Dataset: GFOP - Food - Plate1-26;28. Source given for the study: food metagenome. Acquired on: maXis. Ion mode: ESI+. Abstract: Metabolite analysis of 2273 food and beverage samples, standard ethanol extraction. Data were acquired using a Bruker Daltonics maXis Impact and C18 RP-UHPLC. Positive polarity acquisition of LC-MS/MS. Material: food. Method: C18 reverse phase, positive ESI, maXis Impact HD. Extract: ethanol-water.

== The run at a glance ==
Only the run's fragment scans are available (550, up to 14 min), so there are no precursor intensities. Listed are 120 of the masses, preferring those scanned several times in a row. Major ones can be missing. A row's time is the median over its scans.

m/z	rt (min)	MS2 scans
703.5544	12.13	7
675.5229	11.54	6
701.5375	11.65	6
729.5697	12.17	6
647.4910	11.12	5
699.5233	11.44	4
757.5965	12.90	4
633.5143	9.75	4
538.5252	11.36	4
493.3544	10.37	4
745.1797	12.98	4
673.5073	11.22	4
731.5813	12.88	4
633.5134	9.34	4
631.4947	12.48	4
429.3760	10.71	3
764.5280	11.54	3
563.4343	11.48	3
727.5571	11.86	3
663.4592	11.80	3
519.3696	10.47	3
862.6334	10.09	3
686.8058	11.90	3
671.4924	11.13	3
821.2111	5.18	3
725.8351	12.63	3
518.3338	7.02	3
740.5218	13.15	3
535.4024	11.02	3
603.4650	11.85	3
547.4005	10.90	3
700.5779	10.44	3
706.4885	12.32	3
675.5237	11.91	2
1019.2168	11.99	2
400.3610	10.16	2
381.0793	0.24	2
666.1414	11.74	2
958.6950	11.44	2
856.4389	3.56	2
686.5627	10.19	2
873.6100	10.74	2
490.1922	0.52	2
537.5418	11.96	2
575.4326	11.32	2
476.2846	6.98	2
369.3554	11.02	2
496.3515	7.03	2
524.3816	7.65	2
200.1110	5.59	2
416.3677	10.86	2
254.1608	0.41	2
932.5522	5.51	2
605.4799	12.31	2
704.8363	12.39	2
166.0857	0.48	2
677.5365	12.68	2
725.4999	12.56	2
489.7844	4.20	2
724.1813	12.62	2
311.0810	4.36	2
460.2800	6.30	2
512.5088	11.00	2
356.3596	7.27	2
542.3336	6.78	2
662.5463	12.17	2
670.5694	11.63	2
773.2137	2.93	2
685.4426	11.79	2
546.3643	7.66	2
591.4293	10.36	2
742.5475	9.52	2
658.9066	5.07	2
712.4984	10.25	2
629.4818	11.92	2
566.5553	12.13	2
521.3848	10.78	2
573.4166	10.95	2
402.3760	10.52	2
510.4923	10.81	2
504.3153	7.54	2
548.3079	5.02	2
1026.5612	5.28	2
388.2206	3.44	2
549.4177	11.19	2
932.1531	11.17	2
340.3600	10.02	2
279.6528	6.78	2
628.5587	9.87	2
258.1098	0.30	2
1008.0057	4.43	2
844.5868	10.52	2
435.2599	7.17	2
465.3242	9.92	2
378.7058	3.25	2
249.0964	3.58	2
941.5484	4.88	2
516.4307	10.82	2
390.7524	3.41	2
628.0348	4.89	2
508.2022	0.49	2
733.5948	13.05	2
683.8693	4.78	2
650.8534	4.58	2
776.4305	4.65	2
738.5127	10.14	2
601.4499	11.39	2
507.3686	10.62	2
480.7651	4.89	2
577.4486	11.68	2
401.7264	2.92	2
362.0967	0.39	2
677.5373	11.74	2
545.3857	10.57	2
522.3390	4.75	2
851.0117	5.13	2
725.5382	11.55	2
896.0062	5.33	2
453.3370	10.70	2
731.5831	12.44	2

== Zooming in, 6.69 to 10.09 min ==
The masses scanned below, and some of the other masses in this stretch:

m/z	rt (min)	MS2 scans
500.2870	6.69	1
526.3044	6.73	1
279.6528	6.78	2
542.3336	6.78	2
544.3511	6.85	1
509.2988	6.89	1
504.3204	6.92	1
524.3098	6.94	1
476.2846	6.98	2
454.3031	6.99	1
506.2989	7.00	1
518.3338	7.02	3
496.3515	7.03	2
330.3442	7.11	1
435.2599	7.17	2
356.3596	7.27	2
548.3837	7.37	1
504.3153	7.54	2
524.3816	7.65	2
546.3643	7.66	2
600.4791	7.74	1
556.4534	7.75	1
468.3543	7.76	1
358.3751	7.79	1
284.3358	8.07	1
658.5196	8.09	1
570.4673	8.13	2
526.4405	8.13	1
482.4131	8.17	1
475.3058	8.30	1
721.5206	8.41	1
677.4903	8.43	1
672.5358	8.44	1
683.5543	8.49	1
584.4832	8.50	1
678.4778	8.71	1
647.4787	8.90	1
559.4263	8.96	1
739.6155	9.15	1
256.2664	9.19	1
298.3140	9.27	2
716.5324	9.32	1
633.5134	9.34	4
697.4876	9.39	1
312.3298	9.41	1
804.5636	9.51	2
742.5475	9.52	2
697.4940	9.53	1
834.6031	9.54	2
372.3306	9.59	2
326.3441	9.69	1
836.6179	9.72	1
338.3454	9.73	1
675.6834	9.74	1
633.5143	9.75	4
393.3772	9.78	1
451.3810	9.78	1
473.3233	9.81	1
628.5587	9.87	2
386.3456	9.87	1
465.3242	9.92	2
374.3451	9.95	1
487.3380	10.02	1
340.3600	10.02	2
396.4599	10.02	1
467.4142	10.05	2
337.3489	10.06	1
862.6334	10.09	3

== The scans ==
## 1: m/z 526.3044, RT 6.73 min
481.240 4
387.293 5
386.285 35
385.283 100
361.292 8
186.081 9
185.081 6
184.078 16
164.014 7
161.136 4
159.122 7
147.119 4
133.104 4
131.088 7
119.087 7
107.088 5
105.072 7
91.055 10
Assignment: Precursor loses C2H8NO4P to 385.283. By mass alone: 159.122 C6H15N4O+.

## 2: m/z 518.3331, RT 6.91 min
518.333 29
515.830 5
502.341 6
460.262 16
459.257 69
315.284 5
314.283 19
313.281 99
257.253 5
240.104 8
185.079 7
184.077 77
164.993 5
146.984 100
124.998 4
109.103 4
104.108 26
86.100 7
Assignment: Precursor loses C3H9N to 459.257. By mass alone: 104.108 C5H14NO+. Often a marker: 104.108 (choline); isomers are possible.

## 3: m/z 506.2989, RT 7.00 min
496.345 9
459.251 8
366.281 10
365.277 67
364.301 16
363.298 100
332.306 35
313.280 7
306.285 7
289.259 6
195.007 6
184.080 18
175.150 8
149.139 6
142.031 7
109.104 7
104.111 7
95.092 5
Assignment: Precursor loses C2H8NO4P to 365.277. By mass alone: 149.139 C5H17N4O+.

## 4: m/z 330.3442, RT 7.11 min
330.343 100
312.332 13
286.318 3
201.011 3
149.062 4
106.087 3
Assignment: Precursor loses H2O to 312.332. By mass alone: 106.087 C4H12NO2+.

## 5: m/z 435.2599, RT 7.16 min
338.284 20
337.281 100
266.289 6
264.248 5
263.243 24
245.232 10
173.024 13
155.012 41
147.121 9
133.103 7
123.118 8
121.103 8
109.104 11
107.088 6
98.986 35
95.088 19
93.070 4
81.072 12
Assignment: Precursor loses H3PO4 to 337.281. By mass alone: 123.118 C9H15+.

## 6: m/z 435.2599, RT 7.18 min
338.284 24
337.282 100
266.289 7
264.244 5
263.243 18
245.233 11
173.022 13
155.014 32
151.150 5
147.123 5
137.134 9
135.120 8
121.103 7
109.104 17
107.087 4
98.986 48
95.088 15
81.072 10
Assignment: Precursor loses H3PO4 to 337.282. By mass alone: 137.134 C10H17+.

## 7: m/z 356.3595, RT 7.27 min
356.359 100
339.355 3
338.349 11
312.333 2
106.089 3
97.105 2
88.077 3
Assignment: Precursor loses H2O to 338.349. By mass alone: 88.077 C4H10NO+.

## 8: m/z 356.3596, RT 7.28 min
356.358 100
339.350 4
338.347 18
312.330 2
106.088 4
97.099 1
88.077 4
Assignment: Precursor loses H2O to 338.347. By mass alone: 88.077 C4H10NO+.

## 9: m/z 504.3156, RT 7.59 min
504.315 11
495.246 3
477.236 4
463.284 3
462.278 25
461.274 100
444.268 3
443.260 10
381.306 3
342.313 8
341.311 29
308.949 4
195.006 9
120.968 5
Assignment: Formula candidates: C29H46NO4S+ 0.08.

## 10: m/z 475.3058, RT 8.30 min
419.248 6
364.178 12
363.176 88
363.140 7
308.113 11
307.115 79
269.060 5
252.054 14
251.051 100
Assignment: Formula candidates: C28H43O6+ 0.43.

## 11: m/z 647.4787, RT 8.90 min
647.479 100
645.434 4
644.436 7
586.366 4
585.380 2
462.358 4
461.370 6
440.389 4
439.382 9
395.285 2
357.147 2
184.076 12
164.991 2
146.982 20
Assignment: Ion formula probably C34H68N2O7P+. A better scan would help confirm this.

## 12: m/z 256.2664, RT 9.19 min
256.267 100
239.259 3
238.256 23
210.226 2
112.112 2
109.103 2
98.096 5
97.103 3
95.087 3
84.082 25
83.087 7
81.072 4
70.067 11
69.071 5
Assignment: Precursor loses H2O to 238.256. By mass alone: 84.082 C5H10N+, 83.087 C6H11+, 69.071 C5H9+. Often a marker: 84.082 (lysine or pipecolate immonium); isomers are possible.

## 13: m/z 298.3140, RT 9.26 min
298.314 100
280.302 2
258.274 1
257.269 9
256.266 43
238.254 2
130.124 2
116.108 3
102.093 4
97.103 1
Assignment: Precursor loses C3H6 to 256.266. By mass alone: 116.108 C6H14NO+.

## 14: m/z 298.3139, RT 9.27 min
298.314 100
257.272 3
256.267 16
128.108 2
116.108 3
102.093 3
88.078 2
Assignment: Precursor loses C3H6 to 256.267. By mass alone: 128.108 C7H14NO+, 116.108 C6H14NO+, 102.093 C5H12NO+.

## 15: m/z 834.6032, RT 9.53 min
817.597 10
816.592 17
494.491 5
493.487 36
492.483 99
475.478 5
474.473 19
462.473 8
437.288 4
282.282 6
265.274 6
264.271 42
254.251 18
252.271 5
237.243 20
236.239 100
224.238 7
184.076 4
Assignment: Composition C48H85NO8P+; not identified further. A better scan would help confirm this.

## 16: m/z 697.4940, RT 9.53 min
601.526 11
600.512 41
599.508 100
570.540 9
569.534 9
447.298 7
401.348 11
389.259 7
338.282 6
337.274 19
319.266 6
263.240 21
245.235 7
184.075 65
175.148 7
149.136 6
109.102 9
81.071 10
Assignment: By mass alone: 109.102 C8H13+, 81.071 C6H9+.

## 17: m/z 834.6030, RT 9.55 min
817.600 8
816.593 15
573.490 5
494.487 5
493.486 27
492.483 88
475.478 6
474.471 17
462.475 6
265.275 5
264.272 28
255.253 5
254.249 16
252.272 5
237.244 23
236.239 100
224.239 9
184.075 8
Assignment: Composition C48H85NO8P+; not identified further. A better scan would help confirm this.

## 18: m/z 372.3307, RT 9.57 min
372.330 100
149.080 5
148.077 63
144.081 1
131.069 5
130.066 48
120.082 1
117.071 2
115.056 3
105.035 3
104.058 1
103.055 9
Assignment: No annotation.

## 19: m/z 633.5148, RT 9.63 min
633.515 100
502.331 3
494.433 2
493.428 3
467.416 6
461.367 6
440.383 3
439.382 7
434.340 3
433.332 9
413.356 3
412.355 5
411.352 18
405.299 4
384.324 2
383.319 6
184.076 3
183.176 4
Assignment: Not annotated.

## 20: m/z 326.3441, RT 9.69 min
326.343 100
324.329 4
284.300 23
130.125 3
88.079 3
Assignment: Composition C21H44NO+; not identified further. A better scan would help confirm this.

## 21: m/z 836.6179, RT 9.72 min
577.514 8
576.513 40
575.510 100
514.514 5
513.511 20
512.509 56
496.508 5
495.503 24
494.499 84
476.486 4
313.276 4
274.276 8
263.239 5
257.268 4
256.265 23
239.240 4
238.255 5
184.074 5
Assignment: A weak lead: Hex2Cer 32:0;O2, C44H85NO13, [M+H]+. A better scan would help confirm this.
Fragment ions:
476.486: C32H62NO+
274.276: C16H36NO2+
263.239: C18H31O+
256.265: C16H34NO+
238.255: C16H32N+

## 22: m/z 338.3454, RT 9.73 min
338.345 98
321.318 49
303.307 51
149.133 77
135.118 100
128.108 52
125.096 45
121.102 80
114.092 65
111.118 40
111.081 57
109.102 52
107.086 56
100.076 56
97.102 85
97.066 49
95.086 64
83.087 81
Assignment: Precursor loses NH3 to 321.318, H2O + NH3 to 303.307. By mass alone: 135.118 C10H15+, 121.102 C9H13+, 111.118 C8H15+, 111.081 C7H11O+, 109.102 C8H13+, 107.086 C8H11+, 97.102 C7H13+, 97.066 C6H9O+, 95.086 C7H11+, 83.087 C6H11+.

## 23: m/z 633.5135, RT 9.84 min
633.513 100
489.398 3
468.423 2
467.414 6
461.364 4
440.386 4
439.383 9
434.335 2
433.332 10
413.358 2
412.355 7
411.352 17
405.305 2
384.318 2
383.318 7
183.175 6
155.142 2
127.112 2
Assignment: No confident match or formula.

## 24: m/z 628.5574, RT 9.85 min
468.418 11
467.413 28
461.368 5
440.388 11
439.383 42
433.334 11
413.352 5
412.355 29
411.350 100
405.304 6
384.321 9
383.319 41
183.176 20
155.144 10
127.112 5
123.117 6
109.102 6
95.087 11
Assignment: Ion formula probably C37H74NO6+.
Fragment ions:
411.350: C25H47O4+
383.319: C23H43O4+
155.144: C10H19O+
127.112: C8H15O+
123.117: C9H15+
109.102: C8H13+
95.087: C7H11+

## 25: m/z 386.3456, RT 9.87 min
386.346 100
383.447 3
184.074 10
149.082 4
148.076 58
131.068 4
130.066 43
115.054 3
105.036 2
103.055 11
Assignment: Formula candidates: C23H48NOS+ 0.20. By mass alone: 115.054 C9H7+, 103.055 C8H7+.

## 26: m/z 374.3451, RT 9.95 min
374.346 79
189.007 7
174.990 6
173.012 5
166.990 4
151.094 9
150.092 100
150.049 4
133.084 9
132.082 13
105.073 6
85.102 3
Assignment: Formula candidates: C25H44NO+ 0.20. By mass alone: 150.092 C9H12NO+.

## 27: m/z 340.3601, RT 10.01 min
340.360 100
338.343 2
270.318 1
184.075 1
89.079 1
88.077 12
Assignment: C22H46NO+; most likely C22H45NO as [M+H]+. No structure assigned. A better scan would help confirm this.
Fragment ions:
340.360: C22H46NO+ precursor
270.318: C18H40N+
88.077: C4H10NO+
Chance of each structure for C22H45NO [M+H]+:
0.25 N-octadecylbutanamide, CCCCCCCCCCCCCCCCCCNC(=O)CCC
0.03 4-octadecylmorpholine, CCCCCCCCCCCCCCCCCCN1CCOCC1
0.03 Docosanamide, CCCCCCCCCCCCCCCCCCCCCC(N)=O
0.69 none of these

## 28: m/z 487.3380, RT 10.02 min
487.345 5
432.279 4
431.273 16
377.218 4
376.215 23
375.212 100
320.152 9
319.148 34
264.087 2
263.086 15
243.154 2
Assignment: C30H48O3P+; most likely C30H47O3P as [M+H]+. No structure assigned. Much of the strong signal is not assigned to this ion.

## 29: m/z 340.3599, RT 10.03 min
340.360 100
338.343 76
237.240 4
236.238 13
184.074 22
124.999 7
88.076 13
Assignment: Ion formula probably C22H46NO+. A better scan would help confirm this.

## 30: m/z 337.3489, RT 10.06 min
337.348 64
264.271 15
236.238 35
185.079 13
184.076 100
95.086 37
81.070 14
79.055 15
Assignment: By mass alone: 95.086 C7H11+, 81.070 C6H9+, 79.055 C6H7+.

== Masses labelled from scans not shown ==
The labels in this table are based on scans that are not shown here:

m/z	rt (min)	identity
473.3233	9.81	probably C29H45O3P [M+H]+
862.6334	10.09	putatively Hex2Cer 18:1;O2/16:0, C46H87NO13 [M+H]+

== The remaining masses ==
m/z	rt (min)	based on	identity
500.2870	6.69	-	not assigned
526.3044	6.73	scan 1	not assigned
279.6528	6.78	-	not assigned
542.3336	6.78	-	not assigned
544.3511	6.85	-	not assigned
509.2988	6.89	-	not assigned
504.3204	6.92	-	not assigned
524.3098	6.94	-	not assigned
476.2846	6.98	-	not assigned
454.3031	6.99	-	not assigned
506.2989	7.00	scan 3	not assigned
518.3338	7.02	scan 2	not assigned
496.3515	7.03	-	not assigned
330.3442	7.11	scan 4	not assigned
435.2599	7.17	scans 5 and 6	not assigned
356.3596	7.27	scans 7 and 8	not assigned
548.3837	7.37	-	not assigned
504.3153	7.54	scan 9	not assigned
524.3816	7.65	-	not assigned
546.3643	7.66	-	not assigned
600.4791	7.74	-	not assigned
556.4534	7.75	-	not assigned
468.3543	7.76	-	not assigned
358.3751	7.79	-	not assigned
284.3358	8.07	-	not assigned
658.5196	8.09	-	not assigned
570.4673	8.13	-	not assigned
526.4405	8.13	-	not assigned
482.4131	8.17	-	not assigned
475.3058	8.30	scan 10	not assigned
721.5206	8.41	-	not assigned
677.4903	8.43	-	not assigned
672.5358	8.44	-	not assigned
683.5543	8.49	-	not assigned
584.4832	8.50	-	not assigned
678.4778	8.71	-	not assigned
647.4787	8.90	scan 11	tentatively C34H68N2O7P+
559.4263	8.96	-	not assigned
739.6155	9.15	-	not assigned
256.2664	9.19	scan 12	not assigned
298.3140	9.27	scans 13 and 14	not assigned
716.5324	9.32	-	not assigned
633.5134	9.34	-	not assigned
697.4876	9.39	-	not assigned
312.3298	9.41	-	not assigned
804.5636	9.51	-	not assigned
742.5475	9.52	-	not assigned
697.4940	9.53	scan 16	not assigned
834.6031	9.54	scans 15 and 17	probably C48H85NO8P+
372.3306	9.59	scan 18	not assigned
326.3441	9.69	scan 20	probably C21H44NO+
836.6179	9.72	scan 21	tentatively Hex2Cer 32:0;O2, C44H85NO13 [M+H]+
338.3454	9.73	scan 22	not assigned
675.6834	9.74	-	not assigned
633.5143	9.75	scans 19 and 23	not assigned
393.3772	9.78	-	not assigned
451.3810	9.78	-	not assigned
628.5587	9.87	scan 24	tentatively C37H74NO6+
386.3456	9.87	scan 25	not assigned
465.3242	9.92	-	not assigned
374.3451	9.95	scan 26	not assigned
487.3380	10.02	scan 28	probably C30H47O3P [M+H]+ (the spectrum may be mixed)
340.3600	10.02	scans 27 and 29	probably C22H45NO [M+H]+
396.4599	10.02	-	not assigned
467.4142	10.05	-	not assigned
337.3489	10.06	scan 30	not assigned